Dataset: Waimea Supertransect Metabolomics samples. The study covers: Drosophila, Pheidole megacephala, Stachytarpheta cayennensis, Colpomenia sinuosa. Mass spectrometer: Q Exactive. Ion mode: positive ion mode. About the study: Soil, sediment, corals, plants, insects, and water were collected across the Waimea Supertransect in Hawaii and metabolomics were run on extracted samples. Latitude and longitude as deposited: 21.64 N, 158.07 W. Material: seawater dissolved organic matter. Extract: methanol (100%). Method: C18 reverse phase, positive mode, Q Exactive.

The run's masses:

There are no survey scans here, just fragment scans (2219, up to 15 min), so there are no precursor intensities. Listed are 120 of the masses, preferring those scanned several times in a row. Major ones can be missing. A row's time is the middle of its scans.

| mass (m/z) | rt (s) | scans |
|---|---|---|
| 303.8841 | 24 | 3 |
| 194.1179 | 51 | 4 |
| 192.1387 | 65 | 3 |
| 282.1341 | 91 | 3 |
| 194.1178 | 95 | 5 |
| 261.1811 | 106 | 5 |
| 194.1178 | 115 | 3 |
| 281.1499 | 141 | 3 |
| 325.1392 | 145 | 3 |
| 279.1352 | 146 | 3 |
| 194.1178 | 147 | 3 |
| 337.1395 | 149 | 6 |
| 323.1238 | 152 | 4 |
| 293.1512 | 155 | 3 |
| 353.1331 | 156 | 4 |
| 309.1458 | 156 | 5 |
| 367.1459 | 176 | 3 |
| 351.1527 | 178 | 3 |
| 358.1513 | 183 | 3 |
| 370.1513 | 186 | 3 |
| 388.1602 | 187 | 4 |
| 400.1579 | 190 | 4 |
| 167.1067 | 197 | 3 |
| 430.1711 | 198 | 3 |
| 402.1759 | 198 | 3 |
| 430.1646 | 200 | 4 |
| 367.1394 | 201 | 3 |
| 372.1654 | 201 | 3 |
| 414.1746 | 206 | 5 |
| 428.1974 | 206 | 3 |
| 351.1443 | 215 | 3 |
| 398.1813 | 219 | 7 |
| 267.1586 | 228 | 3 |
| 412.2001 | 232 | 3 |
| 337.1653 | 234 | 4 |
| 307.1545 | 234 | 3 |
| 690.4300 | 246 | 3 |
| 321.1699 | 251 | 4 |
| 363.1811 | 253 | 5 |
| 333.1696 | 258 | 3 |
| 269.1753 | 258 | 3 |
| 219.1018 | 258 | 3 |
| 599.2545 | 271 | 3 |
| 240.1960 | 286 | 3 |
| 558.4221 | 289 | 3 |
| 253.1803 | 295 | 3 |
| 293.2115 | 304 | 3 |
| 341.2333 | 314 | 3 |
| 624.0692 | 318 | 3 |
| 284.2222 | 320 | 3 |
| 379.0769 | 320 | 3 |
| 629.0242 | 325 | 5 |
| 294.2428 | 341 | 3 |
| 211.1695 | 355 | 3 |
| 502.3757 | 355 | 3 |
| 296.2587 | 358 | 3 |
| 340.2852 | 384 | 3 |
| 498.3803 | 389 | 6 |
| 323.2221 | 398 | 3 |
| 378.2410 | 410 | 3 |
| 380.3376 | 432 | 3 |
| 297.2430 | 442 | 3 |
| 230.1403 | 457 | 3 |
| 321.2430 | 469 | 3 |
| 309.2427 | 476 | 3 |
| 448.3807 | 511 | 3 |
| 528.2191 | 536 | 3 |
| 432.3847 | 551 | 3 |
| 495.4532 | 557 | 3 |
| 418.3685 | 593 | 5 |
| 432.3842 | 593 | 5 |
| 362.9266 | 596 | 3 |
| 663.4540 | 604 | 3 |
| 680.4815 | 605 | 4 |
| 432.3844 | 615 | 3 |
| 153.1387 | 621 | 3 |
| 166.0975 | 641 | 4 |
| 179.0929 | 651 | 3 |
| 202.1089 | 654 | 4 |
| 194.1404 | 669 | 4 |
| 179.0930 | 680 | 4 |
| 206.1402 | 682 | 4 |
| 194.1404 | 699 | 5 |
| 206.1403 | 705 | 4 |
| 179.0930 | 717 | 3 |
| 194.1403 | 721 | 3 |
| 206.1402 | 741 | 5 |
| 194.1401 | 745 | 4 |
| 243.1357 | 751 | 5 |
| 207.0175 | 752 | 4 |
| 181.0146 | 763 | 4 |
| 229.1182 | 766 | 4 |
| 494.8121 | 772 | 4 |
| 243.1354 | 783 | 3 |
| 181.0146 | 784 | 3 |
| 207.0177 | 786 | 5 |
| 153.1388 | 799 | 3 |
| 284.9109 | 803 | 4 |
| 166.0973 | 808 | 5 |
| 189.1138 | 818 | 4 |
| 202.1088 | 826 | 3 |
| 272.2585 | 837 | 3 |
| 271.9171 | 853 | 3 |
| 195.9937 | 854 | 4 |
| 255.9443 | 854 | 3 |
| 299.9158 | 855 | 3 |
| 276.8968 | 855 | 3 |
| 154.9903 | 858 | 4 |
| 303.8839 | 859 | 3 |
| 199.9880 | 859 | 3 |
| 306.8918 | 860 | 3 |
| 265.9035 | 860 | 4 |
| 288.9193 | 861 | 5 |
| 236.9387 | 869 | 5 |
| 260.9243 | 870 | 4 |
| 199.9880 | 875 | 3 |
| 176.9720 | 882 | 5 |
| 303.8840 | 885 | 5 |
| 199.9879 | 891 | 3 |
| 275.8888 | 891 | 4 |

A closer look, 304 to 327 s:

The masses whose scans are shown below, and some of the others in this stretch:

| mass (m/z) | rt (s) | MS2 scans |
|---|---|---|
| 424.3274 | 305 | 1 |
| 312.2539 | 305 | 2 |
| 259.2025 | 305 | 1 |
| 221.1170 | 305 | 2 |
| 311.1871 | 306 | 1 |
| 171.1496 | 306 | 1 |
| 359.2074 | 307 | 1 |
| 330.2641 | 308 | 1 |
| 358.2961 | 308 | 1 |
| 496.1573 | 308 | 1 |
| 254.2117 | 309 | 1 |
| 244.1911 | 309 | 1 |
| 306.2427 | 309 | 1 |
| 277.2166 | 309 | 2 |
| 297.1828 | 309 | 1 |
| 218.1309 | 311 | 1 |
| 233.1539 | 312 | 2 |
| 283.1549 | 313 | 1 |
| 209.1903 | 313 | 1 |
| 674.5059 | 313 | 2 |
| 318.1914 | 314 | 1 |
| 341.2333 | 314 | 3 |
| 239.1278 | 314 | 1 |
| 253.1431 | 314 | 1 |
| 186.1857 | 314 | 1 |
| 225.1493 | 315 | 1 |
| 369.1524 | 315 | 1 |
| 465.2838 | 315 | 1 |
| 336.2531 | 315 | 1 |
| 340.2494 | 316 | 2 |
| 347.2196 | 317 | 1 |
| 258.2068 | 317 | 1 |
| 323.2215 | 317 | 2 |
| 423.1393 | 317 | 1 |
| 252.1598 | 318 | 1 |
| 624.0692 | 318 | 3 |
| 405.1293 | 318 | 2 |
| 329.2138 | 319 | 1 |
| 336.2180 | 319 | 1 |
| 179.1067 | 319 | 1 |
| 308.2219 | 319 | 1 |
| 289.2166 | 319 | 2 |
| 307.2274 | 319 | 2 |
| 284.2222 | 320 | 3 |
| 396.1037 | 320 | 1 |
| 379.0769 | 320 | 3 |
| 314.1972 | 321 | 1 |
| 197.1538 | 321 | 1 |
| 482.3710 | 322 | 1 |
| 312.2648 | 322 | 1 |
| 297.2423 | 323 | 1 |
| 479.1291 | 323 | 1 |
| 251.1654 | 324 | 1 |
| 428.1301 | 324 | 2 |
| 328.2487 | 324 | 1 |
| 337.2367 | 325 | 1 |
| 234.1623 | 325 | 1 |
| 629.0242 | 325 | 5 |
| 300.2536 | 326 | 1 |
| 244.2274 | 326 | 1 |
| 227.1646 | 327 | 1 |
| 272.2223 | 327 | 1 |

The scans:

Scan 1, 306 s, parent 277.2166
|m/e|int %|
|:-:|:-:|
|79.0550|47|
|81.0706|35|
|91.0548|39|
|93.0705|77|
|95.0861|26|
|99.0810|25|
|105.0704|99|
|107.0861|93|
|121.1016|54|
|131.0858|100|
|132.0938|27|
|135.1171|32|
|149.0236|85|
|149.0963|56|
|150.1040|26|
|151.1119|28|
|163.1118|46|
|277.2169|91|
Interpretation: Ion formula C18H29O2+; adduct and structure open.
Fragment ions:
277.2169: C18H29O2+ (precursor)
163.1118: C11H15O+
151.1119: C10H15O+
150.1040: C10H14O+•
149.0963: C10H13O+
135.1171: C10H15+
132.0938: C10H12+•
131.0858: C10H11+
121.1016: C9H13+
107.0861: C8H11+
105.0704: C8H9+
99.0810: C6H11O+
95.0861: C7H11+
93.0705: C7H9+
91.0548: C7H7+
81.0706: C6H9+
79.0550: C6H7+

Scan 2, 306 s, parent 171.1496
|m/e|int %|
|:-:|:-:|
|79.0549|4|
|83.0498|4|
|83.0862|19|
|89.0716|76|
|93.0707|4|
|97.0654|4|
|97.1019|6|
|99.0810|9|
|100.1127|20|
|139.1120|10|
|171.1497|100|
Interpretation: C9H19N2O+; most likely C9H18N2O as [M+H]+. No structure assigned.
Fragment ions:
171.1497: C9H19N2O+ (precursor)
100.1127: C6H14N+
99.0810: C6H11O+
97.1019: C7H13+
97.0654: C6H9O+
93.0707: C7H9+
89.0716: C3H9N2O+
83.0862: C6H11+
83.0498: C5H7O+
79.0549: C6H7+

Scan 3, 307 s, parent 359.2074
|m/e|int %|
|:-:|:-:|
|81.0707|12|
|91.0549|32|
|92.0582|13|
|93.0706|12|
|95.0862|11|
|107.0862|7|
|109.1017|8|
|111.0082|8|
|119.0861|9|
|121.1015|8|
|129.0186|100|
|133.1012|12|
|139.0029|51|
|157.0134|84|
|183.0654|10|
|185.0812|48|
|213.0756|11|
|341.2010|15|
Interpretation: C18H31O7+; most likely C18H30O7 as [M+H]+. No structure assigned.
Fragment ions:
185.0812: C9H13O4+
183.0654: C9H11O4+
157.0134: C6H5O5+
133.1012: C10H13+
129.0186: C5H5O4+
121.1015: C9H13+
119.0861: C9H11+
111.0082: C5H3O3+
109.1017: C8H13+
107.0862: C8H11+
95.0862: C7H11+
93.0706: C7H9+
91.0549: C7H7+
81.0707: C6H9+

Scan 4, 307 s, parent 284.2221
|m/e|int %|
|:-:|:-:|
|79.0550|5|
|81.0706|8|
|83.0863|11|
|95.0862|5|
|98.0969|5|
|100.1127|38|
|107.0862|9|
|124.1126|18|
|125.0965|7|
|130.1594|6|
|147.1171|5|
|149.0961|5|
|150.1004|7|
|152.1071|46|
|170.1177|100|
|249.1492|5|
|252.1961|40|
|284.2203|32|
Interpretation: C16H30NO3+; most likely C16H29NO3 as [M+H]+. No structure assigned.
Fragment ions:
284.2203: C16H30NO3+ (precursor)
252.1961: C15H26NO2+
170.1177: C9H16NO2+
152.1071: C9H14NO+
149.0961: C10H13O+
147.1171: C11H15+
130.1594: C8H20N+
125.0965: C8H13O+
124.1126: C8H14N+
107.0862: C8H11+
100.1127: C6H14N+
98.0969: C6H12N+
95.0862: C7H11+
83.0863: C6H11+
81.0706: C6H9+
79.0550: C6H7+

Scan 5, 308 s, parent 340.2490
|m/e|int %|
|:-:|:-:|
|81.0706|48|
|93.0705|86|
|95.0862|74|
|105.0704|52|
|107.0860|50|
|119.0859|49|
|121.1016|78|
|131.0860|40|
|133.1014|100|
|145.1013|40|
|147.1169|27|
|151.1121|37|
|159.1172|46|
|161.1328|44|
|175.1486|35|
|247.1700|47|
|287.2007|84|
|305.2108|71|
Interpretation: Ion formula C19H34NO4+; adduct and structure open.
Fragment ions:
287.2007: C19H27O2+
247.1700: C16H23O2+
175.1486: C13H19+
161.1328: C12H17+
159.1172: C12H15+
151.1121: C10H15O+
147.1169: C11H15+
145.1013: C11H13+
133.1014: C10H13+
131.0860: C10H11+
121.1016: C9H13+
119.0859: C9H11+
107.0860: C8H11+
105.0704: C8H9+
95.0862: C7H11+
93.0705: C7H9+
81.0706: C6H9+

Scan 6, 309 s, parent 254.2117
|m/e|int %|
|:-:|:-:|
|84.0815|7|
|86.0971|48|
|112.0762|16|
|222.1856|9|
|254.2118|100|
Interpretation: Ion formula C15H28NO2+; adduct and structure open.
Fragment ions:
254.2118: C15H28NO2+ (precursor)
222.1856: C14H24NO+
112.0762: C6H10NO+
86.0971: C5H12N+
84.0815: C5H10N+

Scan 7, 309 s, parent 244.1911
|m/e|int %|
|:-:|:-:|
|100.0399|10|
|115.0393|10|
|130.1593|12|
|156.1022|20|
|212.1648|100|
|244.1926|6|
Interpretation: C13H26NO3+; most likely C13H25NO3 as [M+H]+. No structure assigned.
Ranked candidates for C13H25NO3 [M+H]+:
methyl 4-[bis(2-methylpropyl)amino]-4-oxobutanoate, COC(=O)CCC(=O)N(CC(C)C)CC(C)C 0.24
CCCCN(CCCC)C(=O)CCC(=O)OC (in silico) 0.15
not listed 0.61
Fragment ions:
244.1926: C13H26NO3+ (precursor)
212.1648: C12H22NO2+
156.1022: C8H14NO2+
130.1593: C8H20N+
115.0393: C5H7O3+
100.0399: C4H6NO2+

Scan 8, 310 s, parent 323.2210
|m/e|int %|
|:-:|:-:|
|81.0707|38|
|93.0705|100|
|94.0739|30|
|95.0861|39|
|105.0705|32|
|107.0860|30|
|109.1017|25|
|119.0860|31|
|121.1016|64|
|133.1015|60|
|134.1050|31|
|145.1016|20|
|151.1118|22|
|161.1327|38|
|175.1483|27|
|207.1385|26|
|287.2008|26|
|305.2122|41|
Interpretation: Tentative composition C19H31O4+.
Fragment ions:
305.2122: C19H29O3+
287.2008: C19H27O2+
207.1385: C13H19O2+
175.1483: C13H19+
161.1327: C12H17+
151.1118: C10H15O+
145.1016: C11H13+
133.1015: C10H13+
121.1016: C9H13+
119.0860: C9H11+
109.1017: C8H13+
107.0860: C8H11+
105.0705: C8H9+
95.0861: C7H11+
93.0705: C7H9+
81.0707: C6H9+

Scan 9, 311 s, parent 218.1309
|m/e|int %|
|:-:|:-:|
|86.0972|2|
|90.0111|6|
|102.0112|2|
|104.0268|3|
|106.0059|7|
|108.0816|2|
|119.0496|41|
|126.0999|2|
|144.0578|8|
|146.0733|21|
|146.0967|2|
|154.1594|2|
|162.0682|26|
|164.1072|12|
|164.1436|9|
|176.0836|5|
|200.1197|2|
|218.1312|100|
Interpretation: C11H21ClNO+; most likely C11H20ClNO as [M+H]+. No structure assigned.
Ranked candidates for C11H20ClNO [M+H]+:
CCCCN(C=C(Cl)C=O)CCCC (in silico) 0.16
not listed 0.84
Fragment ions:
218.1312: C11H21ClNO+ (precursor)
176.0836: C8H15ClNO+
164.1436: C11H18N+
162.0682: C7H13ClNO+
154.1594: C10H20N+
146.0733: C7H13ClN+
144.0578: C7H11ClN+
108.0816: C7H10N+
106.0059: C3H5ClNO+
104.0268: C4H7ClN+
102.0112: C4H5ClN+
90.0111: C3H5ClN+
86.0972: C5H12N+

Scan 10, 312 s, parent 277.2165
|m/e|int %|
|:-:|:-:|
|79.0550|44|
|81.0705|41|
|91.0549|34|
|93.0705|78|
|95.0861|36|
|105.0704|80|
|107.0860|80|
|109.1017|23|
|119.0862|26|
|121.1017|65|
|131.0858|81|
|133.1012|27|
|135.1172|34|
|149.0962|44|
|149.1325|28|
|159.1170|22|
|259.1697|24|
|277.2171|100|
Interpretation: Ion formula C18H29O2+; adduct and structure open.
Fragment ions:
277.2171: C18H29O2+ (precursor)
159.1170: C12H15+
149.1325: C11H17+
149.0962: C10H13O+
135.1172: C10H15+
133.1012: C10H13+
131.0858: C10H11+
121.1017: C9H13+
119.0862: C9H11+
109.1017: C8H13+
107.0860: C8H11+
105.0704: C8H9+
95.0861: C7H11+
93.0705: C7H9+
91.0549: C7H7+
81.0705: C6H9+
79.0550: C6H7+

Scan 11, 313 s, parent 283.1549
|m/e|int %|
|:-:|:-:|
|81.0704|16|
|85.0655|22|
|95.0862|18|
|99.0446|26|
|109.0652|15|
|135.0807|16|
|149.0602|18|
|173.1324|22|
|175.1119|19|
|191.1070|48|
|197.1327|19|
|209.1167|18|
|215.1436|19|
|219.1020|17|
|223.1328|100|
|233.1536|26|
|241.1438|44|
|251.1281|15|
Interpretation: C15H23O5+; most likely C15H22O5 as [M+H]+. No structure assigned.
Fragment ions:
251.1281: C14H19O4+
241.1438: C13H21O4+
219.1020: C13H15O3+
191.1070: C12H15O2+
175.1119: C12H15O+
173.1324: C13H17+
149.0602: C9H9O2+
135.0807: C9H11O+
109.0652: C7H9O+
99.0446: C5H7O2+
95.0862: C7H11+
85.0655: C5H9O+
81.0704: C6H9+

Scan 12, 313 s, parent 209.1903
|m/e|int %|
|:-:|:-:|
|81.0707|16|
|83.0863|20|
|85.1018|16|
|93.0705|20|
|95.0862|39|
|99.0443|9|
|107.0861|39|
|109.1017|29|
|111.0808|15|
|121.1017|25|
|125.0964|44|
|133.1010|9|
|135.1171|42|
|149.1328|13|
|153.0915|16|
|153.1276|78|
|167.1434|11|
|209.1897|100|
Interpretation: Ion formula C14H25O+; adduct and structure open.
Fragment ions:
209.1897: C14H25O+ (precursor)
167.1434: C11H19O+
153.1276: C10H17O+
149.1328: C11H17+
135.1171: C10H15+
125.0964: C8H13O+
121.1017: C9H13+
111.0808: C7H11O+
109.1017: C8H13+
107.0861: C8H11+
95.0862: C7H11+
93.0705: C7H9+
85.1018: C6H13+
83.0863: C6H11+
81.0707: C6H9+

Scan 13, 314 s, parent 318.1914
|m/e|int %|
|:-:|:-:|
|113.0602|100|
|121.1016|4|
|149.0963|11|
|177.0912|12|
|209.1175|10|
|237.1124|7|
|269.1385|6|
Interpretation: C15H28NO6+; most likely C15H24O6 as [M+NH4]+. No structure assigned.
Ranked candidates for C15H24O6 [M+NH4]+:
2-[2-(2-prop-2-enoyloxypropoxy)propoxy]propyl prop-2-enoate, C=CC(=O)OCC(C)OCC(C)OCC(C)OC(=O)C=C 0.07
C=C(C)C(=O)OCCOCCCOCCOC(=O)C(=C)C 0.04
not listed 0.89
Fragment ions:
269.1385: C14H21O5+
237.1124: C13H17O4+
209.1175: C12H17O3+
149.0963: C10H13O+
121.1016: C9H13+
113.0602: C6H9O2+

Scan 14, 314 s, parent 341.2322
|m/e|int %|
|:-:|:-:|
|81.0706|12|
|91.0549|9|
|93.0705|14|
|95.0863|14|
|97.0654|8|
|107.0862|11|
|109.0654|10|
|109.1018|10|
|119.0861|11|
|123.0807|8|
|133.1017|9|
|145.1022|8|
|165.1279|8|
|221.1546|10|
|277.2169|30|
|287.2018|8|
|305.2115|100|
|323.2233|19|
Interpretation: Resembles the [M+H-H2O]+ spectrum of FA 18:2;O3 (m/z 311.2217); the precursor differs by +CH2O. That gives C19H33O5+. The link is tentative.
Fragment ions:
323.2233: C19H31O4+
305.2115: C19H29O3+
287.2018: C19H27O2+
165.1279: C11H17O+
145.1022: C11H13+
133.1017: C10H13+
123.0807: C8H11O+
119.0861: C9H11+
109.1018: C8H13+
109.0654: C7H9O+
107.0862: C8H11+
97.0654: C6H9O+
95.0863: C7H11+
93.0705: C7H9+
91.0549: C7H7+
81.0706: C6H9+

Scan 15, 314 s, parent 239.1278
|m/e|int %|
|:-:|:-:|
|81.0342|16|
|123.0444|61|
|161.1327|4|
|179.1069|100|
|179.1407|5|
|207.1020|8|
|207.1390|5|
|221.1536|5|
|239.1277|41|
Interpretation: C13H19O4+; most likely C13H18O4 as [M+H]+. No structure assigned.
Fragment ions:
239.1277: C13H19O4+ (precursor)
207.1020: C12H15O3+
179.1069: C11H15O2+
161.1327: C12H17+
123.0444: C7H7O2+
81.0342: C5H5O+

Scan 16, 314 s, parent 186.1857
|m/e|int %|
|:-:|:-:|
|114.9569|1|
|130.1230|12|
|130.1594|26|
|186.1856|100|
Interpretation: C11H24NO+; most likely C11H23NO as [M+H]+. No structure assigned.
Ranked candidates for C11H23NO [M+H]+:
N,N-dibutylpropanamide, CCCCN(CCCC)C(=O)CC 0.20
not listed 0.80
Fragment ions:
186.1856: C11H24NO+ (precursor)
130.1594: C8H20N+
130.1230: C7H16NO+

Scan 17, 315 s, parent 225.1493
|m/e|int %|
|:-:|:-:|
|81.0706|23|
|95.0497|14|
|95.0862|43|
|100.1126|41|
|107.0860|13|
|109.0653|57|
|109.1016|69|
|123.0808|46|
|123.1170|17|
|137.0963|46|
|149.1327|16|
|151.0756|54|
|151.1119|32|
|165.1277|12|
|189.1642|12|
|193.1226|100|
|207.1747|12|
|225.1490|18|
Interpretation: C13H21O3+; most likely C13H20O3 as [M+H]+. No structure assigned.
Fragment ions:
225.1490: C13H21O3+ (precursor)
193.1226: C12H17O2+
165.1277: C11H17O+
151.1119: C10H15O+
151.0756: C9H11O2+
149.1327: C11H17+
137.0963: C9H13O+
123.1170: C9H15+
123.0808: C8H11O+
109.1016: C8H13+
109.0653: C7H9O+
107.0860: C8H11+
95.0862: C7H11+
95.0497: C6H7O+
81.0706: C6H9+

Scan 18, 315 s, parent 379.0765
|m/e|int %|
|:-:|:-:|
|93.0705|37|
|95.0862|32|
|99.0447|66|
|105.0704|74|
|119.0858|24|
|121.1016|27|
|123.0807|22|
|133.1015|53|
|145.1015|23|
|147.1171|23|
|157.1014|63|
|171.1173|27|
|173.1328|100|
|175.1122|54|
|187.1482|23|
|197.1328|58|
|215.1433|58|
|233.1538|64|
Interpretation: Low-mass fragments fit 173.1328 C13H17+, 171.1173 C13H15+, 157.1014 C12H13+, 147.1171 C11H15+, 145.1015 C11H13+, 133.1015 C10H13+, 123.0807 C8H11O+, 121.1016 C9H13+, 119.0858 C9H11+, 105.0704 C8H9+, 99.0447 C5H7O2+, 95.0862 C7H11+, 93.0705 C7H9+. Tentative formulas, best first: C16H20BrN4O2+, score 0.47.

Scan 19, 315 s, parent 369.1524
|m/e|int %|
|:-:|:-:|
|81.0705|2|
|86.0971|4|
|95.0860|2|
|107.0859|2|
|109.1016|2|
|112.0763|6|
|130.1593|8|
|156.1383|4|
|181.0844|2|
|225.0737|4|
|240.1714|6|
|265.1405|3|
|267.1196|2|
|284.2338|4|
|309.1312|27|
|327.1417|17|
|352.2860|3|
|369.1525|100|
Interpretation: Mass differences fit C2H4O2 to 309.1312. Low-mass fragments fit 130.1593 C8H20N+, 112.0763 C6H10NO+, 109.1016 C8H13+, 107.0859 C8H11+, 95.0860 C7H11+, 86.0971 C5H12N+, 81.0705 C6H9+. Often a marker: 86.0971 (leucine or isoleucine immonium); isomers are possible.

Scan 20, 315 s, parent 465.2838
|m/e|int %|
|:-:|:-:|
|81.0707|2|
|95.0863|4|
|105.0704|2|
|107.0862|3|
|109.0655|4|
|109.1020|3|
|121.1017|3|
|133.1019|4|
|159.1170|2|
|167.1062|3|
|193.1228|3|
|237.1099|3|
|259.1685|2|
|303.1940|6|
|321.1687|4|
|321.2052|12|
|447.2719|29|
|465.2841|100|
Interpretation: C24H42NaO7+; most likely C24H42O7 as [M+Na]+. No structure assigned.
Fragment ions:
465.2841: C24H42NaO7+ (precursor)
447.2719: C24H40NaO6+
321.2052: C17H30NaO4+
321.1687: C16H26NaO5+
303.1940: C17H28NaO3+
259.1685: C15H24NaO2+
237.1099: C11H18NaO4+
193.1228: C12H17O2+
159.1170: C12H15+
133.1019: C10H13+
121.1017: C9H13+
109.1020: C8H13+
109.0655: C7H9O+
107.0862: C8H11+
105.0704: C8H9+
95.0863: C7H11+
81.0707: C6H9+

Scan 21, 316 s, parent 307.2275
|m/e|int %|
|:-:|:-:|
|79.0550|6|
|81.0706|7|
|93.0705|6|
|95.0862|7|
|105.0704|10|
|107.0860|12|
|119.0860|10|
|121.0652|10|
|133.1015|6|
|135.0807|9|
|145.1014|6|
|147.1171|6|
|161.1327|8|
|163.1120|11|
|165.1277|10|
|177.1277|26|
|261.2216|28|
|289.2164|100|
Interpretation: Ion formula C19H31O3+; adduct and structure open.
Fragment ions:
289.2164: C19H29O2+
261.2216: C18H29O+
177.1277: C12H17O+
165.1277: C11H17O+
163.1120: C11H15O+
161.1327: C12H17+
147.1171: C11H15+
145.1014: C11H13+
135.0807: C9H11O+
133.1015: C10H13+
121.0652: C8H9O+
119.0860: C9H11+
107.0860: C8H11+
105.0704: C8H9+
95.0862: C7H11+
93.0705: C7H9+
81.0706: C6H9+
79.0550: C6H7+

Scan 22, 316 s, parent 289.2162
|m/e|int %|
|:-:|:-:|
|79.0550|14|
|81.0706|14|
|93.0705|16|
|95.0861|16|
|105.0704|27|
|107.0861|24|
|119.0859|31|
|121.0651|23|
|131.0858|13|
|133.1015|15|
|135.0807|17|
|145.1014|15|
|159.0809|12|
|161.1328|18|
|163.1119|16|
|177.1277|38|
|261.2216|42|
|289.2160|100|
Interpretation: Ion formula C19H29O2+; adduct and structure open.
Fragment ions:
289.2160: C19H29O2+ (precursor)
261.2216: C18H29O+
177.1277: C12H17O+
163.1119: C11H15O+
161.1328: C12H17+
159.0809: C11H11O+
145.1014: C11H13+
135.0807: C9H11O+
133.1015: C10H13+
131.0858: C10H11+
121.0651: C8H9O+
119.0859: C9H11+
107.0861: C8H11+
105.0704: C8H9+
95.0861: C7H11+
93.0705: C7H9+
81.0706: C6H9+
79.0550: C6H7+

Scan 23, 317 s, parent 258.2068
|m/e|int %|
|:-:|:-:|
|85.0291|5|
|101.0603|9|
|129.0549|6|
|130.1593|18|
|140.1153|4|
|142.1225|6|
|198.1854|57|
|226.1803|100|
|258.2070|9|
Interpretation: C14H28NO3+; most likely C14H27NO3 as [M+H]+. No structure assigned.
Ranked candidates for C14H27NO3 [M+H]+:
CCCCN(CCCC)C(=O)CCCC(=O)OC (in silico) 0.19
not listed 0.81
Fragment ions:
258.2070: C14H28NO3+ (precursor)
226.1803: C13H24NO2+
198.1854: C12H24NO+
142.1225: C8H16NO+
130.1593: C8H20N+
129.0549: C6H9O3+
101.0603: C5H9O2+
85.0291: C4H5O2+

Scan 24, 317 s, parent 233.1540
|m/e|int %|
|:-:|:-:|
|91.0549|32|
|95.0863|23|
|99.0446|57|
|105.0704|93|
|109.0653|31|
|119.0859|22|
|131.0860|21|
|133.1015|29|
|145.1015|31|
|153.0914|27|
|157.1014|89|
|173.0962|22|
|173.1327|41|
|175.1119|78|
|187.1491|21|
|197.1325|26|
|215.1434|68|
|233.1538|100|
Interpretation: Ion formula C15H21O2+; adduct and structure open.
Fragment ions:
233.1538: C15H21O2+ (precursor)
215.1434: C15H19O+
197.1325: C15H17+
187.1491: C14H19+
175.1119: C12H15O+
173.1327: C13H17+
173.0962: C12H13O+
157.1014: C12H13+
153.0914: C9H13O2+
145.1015: C11H13+
133.1015: C10H13+
131.0860: C10H11+
119.0859: C9H11+
109.0653: C7H9O+
105.0704: C8H9+
99.0446: C5H7O2+
95.0863: C7H11+
91.0549: C7H7+

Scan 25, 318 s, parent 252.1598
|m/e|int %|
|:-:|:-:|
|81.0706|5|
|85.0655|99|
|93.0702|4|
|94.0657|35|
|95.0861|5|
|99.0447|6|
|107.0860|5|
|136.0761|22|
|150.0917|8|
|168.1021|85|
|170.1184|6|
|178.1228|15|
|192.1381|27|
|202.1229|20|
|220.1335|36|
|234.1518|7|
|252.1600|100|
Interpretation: C14H22NO3+; most likely C14H21NO3 as [M+H]+. No structure assigned.
Fragment ions:
252.1600: C14H22NO3+ (precursor)
220.1335: C13H18NO2+
202.1229: C13H16NO+
178.1228: C11H16NO+
170.1184: C9H16NO2+
168.1021: C9H14NO2+
150.0917: C9H12NO+
136.0761: C8H10NO+
107.0860: C8H11+
99.0447: C5H7O2+
95.0861: C7H11+
94.0657: C6H8N+
93.0702: C7H9+
85.0655: C5H9O+
81.0706: C6H9+

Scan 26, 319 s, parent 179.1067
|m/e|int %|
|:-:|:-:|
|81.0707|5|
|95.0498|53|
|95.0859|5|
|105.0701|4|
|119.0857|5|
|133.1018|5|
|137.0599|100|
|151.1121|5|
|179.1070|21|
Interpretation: C11H15O2+; most likely C11H14O2 as [M+H]+. No structure assigned.
Fragment ions:
179.1070: C11H15O2+ (precursor)
151.1121: C10H15O+
137.0599: C8H9O2+
133.1018: C10H13+
119.0857: C9H11+
105.0701: C8H9+
95.0859: C7H11+
95.0498: C6H7O+
81.0707: C6H9+

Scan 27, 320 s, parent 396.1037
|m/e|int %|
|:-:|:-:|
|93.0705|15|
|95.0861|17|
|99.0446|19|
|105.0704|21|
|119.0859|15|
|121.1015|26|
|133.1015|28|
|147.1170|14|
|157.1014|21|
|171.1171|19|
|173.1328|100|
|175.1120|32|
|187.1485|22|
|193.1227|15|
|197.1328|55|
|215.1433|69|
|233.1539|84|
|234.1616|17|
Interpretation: Low-mass fragments fit 173.1328 C13H17+, 171.1171 C13H15+, 157.1014 C12H13+, 147.1170 C11H15+, 133.1015 C10H13+, 121.1015 C9H13+, 119.0859 C9H11+, 105.0704 C8H9+, 99.0446 C5H7O2+, 95.0861 C7H11+, 93.0705 C7H9+.

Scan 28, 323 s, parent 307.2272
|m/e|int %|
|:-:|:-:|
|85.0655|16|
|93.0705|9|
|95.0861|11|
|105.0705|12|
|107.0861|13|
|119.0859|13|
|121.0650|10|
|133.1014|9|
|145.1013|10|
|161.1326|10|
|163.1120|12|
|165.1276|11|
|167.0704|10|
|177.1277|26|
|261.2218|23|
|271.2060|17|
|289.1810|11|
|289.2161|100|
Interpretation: Ion formula C19H31O3+; adduct and structure open.
Fragment ions:
271.2060: C19H27O+
261.2218: C18H29O+
177.1277: C12H17O+
167.0704: C9H11O3+
165.1276: C11H17O+
163.1120: C11H15O+
161.1326: C12H17+
145.1013: C11H13+
133.1014: C10H13+
121.0650: C8H9O+
119.0859: C9H11+
107.0861: C8H11+
105.0705: C8H9+
95.0861: C7H11+
93.0705: C7H9+
85.0655: C5H9O+

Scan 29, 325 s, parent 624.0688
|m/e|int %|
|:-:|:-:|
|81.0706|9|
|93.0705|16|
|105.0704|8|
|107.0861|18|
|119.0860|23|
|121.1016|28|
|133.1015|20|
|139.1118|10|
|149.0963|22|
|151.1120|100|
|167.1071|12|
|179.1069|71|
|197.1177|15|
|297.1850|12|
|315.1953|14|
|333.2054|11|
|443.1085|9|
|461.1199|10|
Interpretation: Low-mass fragments fit 133.1015 C10H13+, 121.1016 C9H13+, 119.0860 C9H11+, 107.0861 C8H11+, 105.0704 C8H9+, 93.0705 C7H9+, 81.0706 C6H9+.

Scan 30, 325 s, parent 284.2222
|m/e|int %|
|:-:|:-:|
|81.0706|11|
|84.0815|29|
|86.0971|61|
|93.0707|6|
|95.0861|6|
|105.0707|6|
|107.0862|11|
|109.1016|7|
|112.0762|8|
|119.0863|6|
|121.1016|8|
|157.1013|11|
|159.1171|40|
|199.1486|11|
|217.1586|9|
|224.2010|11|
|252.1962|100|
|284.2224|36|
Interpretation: C16H30NO3+; most likely C16H29NO3 as [M+H]+. No structure assigned.
Ranked candidates for C16H29NO3 [M+H]+:
O=C(O)CCCCCCCCCC(=O)N1CCCCC1 (in silico) 0.16
not listed 0.84
Fragment ions:
284.2224: C16H30NO3+ (precursor)
252.1962: C15H26NO2+
224.2010: C14H26NO+
217.1586: C15H21O+
199.1486: C15H19+
121.1016: C9H13+
119.0863: C9H11+
112.0762: C6H10NO+
109.1016: C8H13+
107.0862: C8H11+
105.0707: C8H9+
95.0861: C7H11+
93.0707: C7H9+
86.0971: C5H12N+
84.0815: C5H10N+
81.0706: C6H9+

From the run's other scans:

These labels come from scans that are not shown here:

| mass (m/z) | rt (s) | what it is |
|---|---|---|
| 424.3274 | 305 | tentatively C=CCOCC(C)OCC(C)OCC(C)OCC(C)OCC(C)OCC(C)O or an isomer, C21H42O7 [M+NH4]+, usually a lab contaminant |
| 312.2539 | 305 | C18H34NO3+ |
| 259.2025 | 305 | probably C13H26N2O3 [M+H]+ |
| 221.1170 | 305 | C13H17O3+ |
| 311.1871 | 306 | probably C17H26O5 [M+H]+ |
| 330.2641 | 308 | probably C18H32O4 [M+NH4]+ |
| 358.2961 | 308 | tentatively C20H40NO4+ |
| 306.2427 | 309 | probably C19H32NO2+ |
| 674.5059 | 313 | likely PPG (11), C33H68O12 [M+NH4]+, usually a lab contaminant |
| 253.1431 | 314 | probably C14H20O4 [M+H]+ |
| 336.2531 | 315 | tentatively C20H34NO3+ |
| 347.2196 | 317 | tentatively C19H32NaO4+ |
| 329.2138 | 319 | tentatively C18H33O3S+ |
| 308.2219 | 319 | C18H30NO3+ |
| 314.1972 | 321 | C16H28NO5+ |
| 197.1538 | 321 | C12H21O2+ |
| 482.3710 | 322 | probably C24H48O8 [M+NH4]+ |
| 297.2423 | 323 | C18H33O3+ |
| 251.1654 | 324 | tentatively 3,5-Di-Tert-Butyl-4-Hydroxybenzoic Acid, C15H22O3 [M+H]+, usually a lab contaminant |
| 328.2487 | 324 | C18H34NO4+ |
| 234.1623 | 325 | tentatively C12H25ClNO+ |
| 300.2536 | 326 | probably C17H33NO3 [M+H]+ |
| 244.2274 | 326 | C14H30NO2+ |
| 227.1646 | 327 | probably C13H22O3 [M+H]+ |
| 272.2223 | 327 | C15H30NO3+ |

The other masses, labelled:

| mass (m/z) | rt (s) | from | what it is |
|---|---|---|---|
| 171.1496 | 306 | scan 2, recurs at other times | probably C9H18N2O [M+H]+ (perhaps background, or a peak's tail) |
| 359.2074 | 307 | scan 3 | probably C18H30O7 [M+H]+ |
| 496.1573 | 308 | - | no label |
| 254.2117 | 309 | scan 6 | C15H28NO2+ |
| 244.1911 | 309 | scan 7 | probably C13H25NO3 [M+H]+ |
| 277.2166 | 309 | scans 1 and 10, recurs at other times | C18H29O2+ (perhaps background, or a peak's tail) |
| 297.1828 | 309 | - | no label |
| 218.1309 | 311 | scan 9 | probably C11H20ClNO [M+H]+ |
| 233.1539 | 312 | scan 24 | C15H21O2+ |
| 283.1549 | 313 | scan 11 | probably C15H22O5 [M+H]+ |
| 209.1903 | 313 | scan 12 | C14H25O+ |
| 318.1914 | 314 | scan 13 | probably C15H24O6 [M+NH4]+ |
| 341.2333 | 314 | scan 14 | C19H33O5+ |
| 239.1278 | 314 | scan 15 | probably C13H18O4 [M+H]+ |
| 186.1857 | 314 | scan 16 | probably C11H23NO [M+H]+ |
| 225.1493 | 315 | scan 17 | probably C13H20O3 [M+H]+ |
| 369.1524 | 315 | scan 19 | no label |
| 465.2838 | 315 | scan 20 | probably C24H42O7 [M+Na]+ |
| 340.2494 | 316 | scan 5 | C19H34NO4+ |
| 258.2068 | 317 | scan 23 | probably C14H27NO3 [M+H]+ |
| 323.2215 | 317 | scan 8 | tentatively C19H31O4+ |
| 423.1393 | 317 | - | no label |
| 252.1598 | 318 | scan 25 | probably C14H21NO3 [M+H]+ |
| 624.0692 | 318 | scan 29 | no label |
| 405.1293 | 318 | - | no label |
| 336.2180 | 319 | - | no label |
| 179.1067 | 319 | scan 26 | probably C11H14O2 [M+H]+ |
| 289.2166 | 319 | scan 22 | C19H29O2+ |
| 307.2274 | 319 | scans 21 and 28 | C19H31O3+ |
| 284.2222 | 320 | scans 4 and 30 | probably C16H29NO3 [M+H]+ |
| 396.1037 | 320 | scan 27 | no label |
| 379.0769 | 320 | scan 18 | no label |
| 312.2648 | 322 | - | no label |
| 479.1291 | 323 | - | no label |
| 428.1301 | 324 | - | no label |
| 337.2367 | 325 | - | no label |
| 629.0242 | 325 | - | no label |